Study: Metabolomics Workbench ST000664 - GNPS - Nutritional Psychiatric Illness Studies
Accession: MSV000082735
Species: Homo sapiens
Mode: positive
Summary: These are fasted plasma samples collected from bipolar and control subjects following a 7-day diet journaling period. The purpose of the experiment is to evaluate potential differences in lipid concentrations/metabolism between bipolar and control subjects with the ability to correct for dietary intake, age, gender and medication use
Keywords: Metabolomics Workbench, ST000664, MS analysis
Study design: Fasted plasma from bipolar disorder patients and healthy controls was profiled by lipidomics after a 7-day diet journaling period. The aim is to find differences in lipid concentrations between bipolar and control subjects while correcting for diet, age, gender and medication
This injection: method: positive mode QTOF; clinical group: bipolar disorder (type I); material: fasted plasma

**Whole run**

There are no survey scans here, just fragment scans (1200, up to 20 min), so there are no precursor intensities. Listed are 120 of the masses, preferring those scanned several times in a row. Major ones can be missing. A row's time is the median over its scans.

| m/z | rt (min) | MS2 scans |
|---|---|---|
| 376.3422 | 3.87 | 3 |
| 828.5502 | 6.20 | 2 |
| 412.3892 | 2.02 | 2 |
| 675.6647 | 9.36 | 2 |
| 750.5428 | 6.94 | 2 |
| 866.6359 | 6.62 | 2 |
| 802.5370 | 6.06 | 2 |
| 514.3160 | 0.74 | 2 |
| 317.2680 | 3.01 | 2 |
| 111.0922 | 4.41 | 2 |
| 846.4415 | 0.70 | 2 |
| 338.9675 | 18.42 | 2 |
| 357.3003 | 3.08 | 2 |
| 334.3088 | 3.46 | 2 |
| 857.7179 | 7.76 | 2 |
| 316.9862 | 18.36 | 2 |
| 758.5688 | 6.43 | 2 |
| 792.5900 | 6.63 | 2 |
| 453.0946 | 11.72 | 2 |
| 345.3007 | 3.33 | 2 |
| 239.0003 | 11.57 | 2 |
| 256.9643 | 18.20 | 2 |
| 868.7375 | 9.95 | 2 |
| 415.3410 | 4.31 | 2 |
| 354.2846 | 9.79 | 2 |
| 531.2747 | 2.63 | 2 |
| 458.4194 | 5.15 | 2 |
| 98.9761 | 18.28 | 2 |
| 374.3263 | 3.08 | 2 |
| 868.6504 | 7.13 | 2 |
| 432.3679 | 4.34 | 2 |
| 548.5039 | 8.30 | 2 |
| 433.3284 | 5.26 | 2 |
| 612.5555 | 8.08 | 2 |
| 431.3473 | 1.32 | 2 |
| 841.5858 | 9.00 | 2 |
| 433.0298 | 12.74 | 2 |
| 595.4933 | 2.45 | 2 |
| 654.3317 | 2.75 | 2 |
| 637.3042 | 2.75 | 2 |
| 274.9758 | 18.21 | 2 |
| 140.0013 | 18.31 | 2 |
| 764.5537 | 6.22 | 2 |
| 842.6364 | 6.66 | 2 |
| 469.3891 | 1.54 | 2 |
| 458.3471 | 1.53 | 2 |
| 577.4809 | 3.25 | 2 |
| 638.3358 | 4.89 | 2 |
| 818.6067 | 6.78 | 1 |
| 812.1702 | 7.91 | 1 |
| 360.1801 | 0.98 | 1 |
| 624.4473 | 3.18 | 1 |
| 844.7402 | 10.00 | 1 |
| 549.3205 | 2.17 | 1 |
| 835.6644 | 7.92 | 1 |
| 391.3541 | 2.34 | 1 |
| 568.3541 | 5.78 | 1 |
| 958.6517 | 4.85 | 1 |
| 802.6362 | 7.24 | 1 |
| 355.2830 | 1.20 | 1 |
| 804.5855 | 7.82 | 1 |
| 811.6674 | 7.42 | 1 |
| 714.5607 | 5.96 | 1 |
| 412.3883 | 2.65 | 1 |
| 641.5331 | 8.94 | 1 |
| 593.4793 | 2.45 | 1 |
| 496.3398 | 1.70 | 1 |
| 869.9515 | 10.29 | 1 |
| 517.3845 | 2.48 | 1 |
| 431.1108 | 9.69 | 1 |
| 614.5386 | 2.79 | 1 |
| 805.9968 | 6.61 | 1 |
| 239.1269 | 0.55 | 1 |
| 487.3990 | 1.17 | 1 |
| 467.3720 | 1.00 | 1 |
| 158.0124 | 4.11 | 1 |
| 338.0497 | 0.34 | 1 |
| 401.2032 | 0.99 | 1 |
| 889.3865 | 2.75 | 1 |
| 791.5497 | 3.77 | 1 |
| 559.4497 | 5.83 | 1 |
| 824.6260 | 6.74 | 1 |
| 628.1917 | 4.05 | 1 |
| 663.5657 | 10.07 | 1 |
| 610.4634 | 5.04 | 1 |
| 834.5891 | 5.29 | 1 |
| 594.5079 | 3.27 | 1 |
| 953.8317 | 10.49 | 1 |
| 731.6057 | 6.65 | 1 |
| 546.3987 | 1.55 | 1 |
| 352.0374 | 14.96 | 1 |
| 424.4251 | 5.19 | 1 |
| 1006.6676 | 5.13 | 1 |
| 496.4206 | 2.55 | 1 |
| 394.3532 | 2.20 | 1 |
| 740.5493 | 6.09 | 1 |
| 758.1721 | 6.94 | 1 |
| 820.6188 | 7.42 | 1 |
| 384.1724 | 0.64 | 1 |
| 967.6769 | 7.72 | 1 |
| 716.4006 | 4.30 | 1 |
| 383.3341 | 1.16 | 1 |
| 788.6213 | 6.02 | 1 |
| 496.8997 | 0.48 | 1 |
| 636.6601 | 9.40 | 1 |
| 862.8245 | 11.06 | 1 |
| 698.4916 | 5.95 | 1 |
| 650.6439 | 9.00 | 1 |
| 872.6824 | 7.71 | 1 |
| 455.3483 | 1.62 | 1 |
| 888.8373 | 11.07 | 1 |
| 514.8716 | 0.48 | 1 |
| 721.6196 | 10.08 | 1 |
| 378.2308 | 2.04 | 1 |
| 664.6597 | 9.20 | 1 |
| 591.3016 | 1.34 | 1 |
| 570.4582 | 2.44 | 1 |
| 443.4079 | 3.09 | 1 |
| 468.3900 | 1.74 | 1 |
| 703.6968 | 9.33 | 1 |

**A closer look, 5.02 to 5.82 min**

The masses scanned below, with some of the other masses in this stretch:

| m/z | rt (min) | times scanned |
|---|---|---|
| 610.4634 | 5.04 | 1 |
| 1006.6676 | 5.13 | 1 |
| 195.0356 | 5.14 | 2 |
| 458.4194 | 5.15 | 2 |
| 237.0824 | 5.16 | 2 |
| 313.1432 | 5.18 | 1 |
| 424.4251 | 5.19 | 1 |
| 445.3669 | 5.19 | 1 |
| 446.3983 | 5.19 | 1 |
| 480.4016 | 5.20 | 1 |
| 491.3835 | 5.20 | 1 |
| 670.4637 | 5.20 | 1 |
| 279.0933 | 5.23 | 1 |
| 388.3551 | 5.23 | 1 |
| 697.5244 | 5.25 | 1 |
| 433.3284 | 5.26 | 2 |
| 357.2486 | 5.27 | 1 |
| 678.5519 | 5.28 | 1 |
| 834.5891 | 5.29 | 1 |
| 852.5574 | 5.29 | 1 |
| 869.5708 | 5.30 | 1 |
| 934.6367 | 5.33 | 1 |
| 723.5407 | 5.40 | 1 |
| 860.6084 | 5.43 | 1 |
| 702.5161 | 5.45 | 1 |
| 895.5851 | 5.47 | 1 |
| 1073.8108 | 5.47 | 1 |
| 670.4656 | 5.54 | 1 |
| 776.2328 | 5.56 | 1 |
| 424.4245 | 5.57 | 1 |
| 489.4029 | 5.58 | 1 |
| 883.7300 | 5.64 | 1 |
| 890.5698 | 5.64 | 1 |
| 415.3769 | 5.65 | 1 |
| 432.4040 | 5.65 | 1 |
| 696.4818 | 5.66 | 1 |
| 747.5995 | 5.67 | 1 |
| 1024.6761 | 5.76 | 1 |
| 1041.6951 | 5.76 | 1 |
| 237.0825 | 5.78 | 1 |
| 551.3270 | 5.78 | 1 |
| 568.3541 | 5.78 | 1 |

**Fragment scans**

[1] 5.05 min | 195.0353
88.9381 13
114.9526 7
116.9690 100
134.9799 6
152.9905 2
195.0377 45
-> Reads as inorganic or metal-containing ion. Confidence 0.80.

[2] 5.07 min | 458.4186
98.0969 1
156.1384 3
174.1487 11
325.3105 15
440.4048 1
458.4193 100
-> Ion C27H56NO4+, likely [M+H]+ of C27H55NO4; structure open. This scan alone may not settle the call. Confidence 0.86.
Peak formulas, by exact mass: 98.0969 C6H12N+; 156.1384 C9H18NO+; 174.1487 C9H20NO2+; 325.3105 C21H41O2+; 458.4193 C27H56NO4+ (precursor)

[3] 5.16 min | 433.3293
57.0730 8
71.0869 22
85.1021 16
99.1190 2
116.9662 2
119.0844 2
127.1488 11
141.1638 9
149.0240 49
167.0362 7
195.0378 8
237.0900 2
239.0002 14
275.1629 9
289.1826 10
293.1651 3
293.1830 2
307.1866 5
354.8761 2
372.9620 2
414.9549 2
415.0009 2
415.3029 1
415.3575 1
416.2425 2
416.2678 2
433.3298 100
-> Ion C27H45O4+, likely [M+H]+ of C27H44O4; structure open. Confidence 0.96.
Peak formulas, by exact mass: 71.0869 C5H11+; 85.1021 C6H13+; 119.0844 C9H11+; 127.1488 C9H19+; 141.1638 C10H21+; 149.0240 C8H5O3+; 275.1629 C17H23O3+; 289.1826 C18H25O3+; 433.3298 C27H45O4+ (precursor)

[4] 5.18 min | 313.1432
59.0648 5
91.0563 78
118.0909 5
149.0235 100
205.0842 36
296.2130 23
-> The ion is C19H21O4+. This scan alone may not settle the call.

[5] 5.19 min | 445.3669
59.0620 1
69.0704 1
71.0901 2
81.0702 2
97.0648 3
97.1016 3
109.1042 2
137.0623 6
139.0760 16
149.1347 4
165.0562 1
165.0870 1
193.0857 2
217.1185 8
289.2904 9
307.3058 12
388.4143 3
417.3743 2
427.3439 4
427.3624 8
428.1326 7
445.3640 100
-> The ion is C29H49O3+. This scan alone may not settle the call.

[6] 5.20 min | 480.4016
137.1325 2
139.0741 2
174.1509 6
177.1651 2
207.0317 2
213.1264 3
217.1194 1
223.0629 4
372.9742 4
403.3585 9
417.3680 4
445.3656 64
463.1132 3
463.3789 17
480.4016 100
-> Comes out with scan 2, and the two masses fit one molecule, C27H55NO4, as [M+H]+ there and [M+Na]+ here. Going by this scan only: Tentative formulas, best first: C29H54NO4+ 0.48. Neutral losses: H2O + NH3 to 445.3656.

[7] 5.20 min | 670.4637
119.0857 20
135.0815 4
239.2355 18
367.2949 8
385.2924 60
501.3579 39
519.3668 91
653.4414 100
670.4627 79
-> Ion formula probably C40H64NO7+. Confidence 0.62.
Peak formulas, by exact mass: 119.0857 C9H11+; 239.2355 C16H31O+; 385.2924 C22H41O5+; 501.3579 C31H49O5+; 519.3668 C31H51O6+; 653.4414 C40H61O7+ loss of NH3; 670.4627 C40H64NO7+ (precursor)

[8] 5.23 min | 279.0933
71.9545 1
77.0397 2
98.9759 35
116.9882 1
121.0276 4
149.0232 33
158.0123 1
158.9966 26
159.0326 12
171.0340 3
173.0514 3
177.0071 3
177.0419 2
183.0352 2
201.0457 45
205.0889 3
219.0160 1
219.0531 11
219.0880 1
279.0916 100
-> Triphenylphosphine oxide, O=P(c1ccccc1)(c1ccccc1)c1ccccc1 or a close isomer (C18H15OP, [M+H]+).

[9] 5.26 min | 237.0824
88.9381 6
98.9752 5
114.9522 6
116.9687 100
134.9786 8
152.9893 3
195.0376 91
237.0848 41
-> Reads as inorganic or metal-containing ion. Confidence 0.93.

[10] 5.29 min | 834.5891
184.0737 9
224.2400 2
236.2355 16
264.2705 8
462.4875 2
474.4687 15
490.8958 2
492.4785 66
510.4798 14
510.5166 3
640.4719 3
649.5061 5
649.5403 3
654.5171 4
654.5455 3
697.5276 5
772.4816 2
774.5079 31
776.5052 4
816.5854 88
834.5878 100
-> A weak lead: Hex2Cer 32:1;O2, C44H83NO13, [M+H]+. Confidence 0.56.
Peak formulas, by exact mass: 264.2705 C18H34N+; 474.4687 C32H60NO+; 492.4785 C32H62NO2+; 654.5171 C34H72NO10+; 697.5276 C40H73O9+; 816.5854 C44H82NO12+ loss of H2O; 834.5878 C44H84NO13+ (precursor)

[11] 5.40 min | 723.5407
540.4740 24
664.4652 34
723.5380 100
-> A weak lead: SM 34:2;O2, C39H77N2O6P, [M+Na]+. Confidence 0.56.
Peak formulas, by exact mass: 664.4652 C36H68NNaO6P+ loss of C3H9N; 723.5380 C39H77N2NaO6P+ (precursor)

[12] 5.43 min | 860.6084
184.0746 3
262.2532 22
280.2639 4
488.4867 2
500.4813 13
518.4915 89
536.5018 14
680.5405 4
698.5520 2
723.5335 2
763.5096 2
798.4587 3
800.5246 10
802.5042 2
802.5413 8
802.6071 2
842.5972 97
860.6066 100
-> A weak lead: Hex2Cer 34:2;O2, C46H85NO13, [M+H]+. Confidence 0.82.
Peak formulas, by exact mass: 262.2532 C18H32N+; 280.2639 C18H34NO+; 500.4813 C34H62NO+; 518.4915 C34H64NO2+; 536.5018 C34H66NO3+; 842.5972 C46H84NO12+ loss of H2O; 860.6066 C46H86NO13+ (precursor)

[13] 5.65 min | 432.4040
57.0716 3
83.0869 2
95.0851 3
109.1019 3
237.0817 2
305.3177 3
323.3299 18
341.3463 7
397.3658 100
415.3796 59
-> A weak lead: MG 22:0, C25H50O4, [M+NH4]+. Confidence 0.66.
Peak formulas, by exact mass: 323.3299 C22H43O+; 397.3658 C25H49O3+ loss of H2O + NH3; 415.3796 C25H51O4+ loss of NH3

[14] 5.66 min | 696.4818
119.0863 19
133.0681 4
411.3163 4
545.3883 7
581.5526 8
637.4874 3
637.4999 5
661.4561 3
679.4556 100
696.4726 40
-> Neutral losses: NH3 to 679.4556. Fragments with one fitting formula: 119.0863 C9H11+.

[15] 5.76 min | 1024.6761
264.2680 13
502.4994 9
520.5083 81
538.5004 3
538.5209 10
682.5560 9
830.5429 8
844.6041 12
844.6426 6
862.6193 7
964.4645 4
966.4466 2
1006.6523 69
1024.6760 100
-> The ion is C52H98NO18+. This scan alone may not settle the call. Confidence 0.95.
Peak formulas, by exact mass: 264.2680 C18H34N+; 502.4994 C34H64NO+; 830.5429 C40H80NO16+; 844.6041 C42H86NO15+; 1024.6760 C52H98NO18+ (precursor)

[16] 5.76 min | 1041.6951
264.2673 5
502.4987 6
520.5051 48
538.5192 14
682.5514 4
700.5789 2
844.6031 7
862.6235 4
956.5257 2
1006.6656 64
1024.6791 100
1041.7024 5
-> Ion C52H101N2O18+, likely [M+NH4]+ of C52H97NO18; structure open. Confidence 0.98.
Peak formulas, by exact mass: 264.2673 C18H34N+; 502.4987 C34H64NO+; 844.6031 C42H86NO15+; 862.6235 C46H88NO13+; 1006.6656 C52H96NO17+ loss of H2O + NH3; 1024.6791 C52H98NO18+ loss of NH3; 1041.7024 C52H101N2O18+ (precursor)

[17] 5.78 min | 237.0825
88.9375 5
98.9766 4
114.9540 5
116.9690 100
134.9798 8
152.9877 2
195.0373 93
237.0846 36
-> Reads as inorganic or metal-containing ion. Confidence 0.93.

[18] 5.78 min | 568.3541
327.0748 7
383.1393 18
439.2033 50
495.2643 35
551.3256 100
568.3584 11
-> Ion C34H51NO4P+, likely [M+NH4]+ of C34H47O4P; structure open. Confidence 0.90.
Ranked candidates for C34H47O4P [M+NH4]+: bis(2,4-ditert-butylphenyl) phenyl phosphate, CC(C)(C)c1ccc(OP(=O)(Oc2ccccc2)Oc2ccc(C(C)(C)C)cc2C(C)(C)C)c(C(C)(C)C)c1 (22%); CC(C)(C)c1ccc(OP(=O)(Oc2ccc(C(C)(C)C)cc2)Oc2ccc(C(C)(C)C)cc2C(C)(C)C)cc1 (in silico) (12%); none of these (66%)
Peak formulas, by exact mass: 383.1393 C22H24O4P+; 439.2033 C26H32O4P+; 495.2643 C30H40O4P+ loss of C4H11N; 551.3256 C34H48O4P+ loss of NH3; 568.3584 C34H51NO4P+ (precursor)

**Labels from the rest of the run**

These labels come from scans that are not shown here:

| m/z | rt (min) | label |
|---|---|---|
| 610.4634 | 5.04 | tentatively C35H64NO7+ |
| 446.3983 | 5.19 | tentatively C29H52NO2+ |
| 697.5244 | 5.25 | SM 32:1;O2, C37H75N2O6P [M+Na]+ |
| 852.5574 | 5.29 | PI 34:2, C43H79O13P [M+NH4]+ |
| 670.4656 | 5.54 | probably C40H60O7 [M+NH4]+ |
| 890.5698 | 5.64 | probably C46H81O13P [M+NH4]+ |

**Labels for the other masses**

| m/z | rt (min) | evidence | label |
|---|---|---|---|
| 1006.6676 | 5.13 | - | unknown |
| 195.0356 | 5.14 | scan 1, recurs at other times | probably an inorganic or metal-containing ion (perhaps background, or a peak's tail) |
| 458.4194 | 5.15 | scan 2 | probably C27H55NO4 [M+H]+ |
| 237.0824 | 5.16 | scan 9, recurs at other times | probably an inorganic or metal-containing ion (perhaps background, or a peak's tail) |
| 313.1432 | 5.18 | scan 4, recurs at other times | probably C19H21O4+ (perhaps background, or a peak's tail) |
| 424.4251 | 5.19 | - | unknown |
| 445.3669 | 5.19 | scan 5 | probably C29H49O3+ |
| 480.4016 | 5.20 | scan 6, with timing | probably [M+Na]+ of the molecule that gives 458.4194 (C27H55NO4) |
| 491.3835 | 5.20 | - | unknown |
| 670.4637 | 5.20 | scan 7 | tentatively C40H64NO7+ |
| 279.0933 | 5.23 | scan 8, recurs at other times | likely Triphenylphosphine oxide or an isomer, C18H15OP [M+H]+, usually a lab contaminant (perhaps background, or a peak's tail) |
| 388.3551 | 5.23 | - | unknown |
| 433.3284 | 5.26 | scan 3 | probably C27H44O4 [M+H]+ |
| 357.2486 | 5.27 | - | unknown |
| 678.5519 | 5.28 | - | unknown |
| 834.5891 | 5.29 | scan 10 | tentatively Hex2Cer 32:1;O2, C44H83NO13 [M+H]+ |
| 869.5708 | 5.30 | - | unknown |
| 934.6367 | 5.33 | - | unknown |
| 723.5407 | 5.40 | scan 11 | tentatively SM 34:2;O2, C39H77N2O6P [M+Na]+ |
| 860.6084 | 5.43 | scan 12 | tentatively Hex2Cer 34:2;O2, C46H85NO13 [M+H]+ |
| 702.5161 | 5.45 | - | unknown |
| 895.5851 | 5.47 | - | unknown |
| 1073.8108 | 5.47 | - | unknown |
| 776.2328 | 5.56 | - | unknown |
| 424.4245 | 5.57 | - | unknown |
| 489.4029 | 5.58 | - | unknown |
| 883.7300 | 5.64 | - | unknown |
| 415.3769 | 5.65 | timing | probably [M+H]+ of the molecule that gives 432.4040 (tentatively MG 22:0) |
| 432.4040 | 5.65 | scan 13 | tentatively MG 22:0, C25H50O4 [M+NH4]+ |
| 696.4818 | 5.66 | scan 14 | unknown |
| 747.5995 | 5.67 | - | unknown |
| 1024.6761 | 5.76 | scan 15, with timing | probably [M+H]+ of the molecule that gives 1041.6951 (C52H97NO18) |
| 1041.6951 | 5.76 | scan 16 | probably C52H97NO18 [M+NH4]+ |
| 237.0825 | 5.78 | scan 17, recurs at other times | probably an inorganic or metal-containing ion (perhaps background, or a peak's tail) |
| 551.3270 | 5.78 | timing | probably [M+H]+ of the molecule that gives 568.3541 (C34H47O4P) |
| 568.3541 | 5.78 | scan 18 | probably C34H47O4P [M+NH4]+ |

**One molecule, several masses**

- At 5.15 min, 2 masses probably come from one molecule, C27H55NO4: 458.4194 [M+H]+ and 480.4016 [M+Na]+.
- At 5.65 min, 2 masses probably come from one molecule, tentatively MG 22:0 (C25H50O4): 432.4040 [M+NH4]+ and 415.3769 [M+H]+.
- At 5.76 min, 2 masses probably come from one molecule, C52H97NO18: 1041.6951 [M+NH4]+ and 1024.6761 [M+H]+.
- At 5.78 min, 2 masses probably come from one molecule, C34H47O4P: 568.3541 [M+NH4]+ and 551.3270 [M+H]+.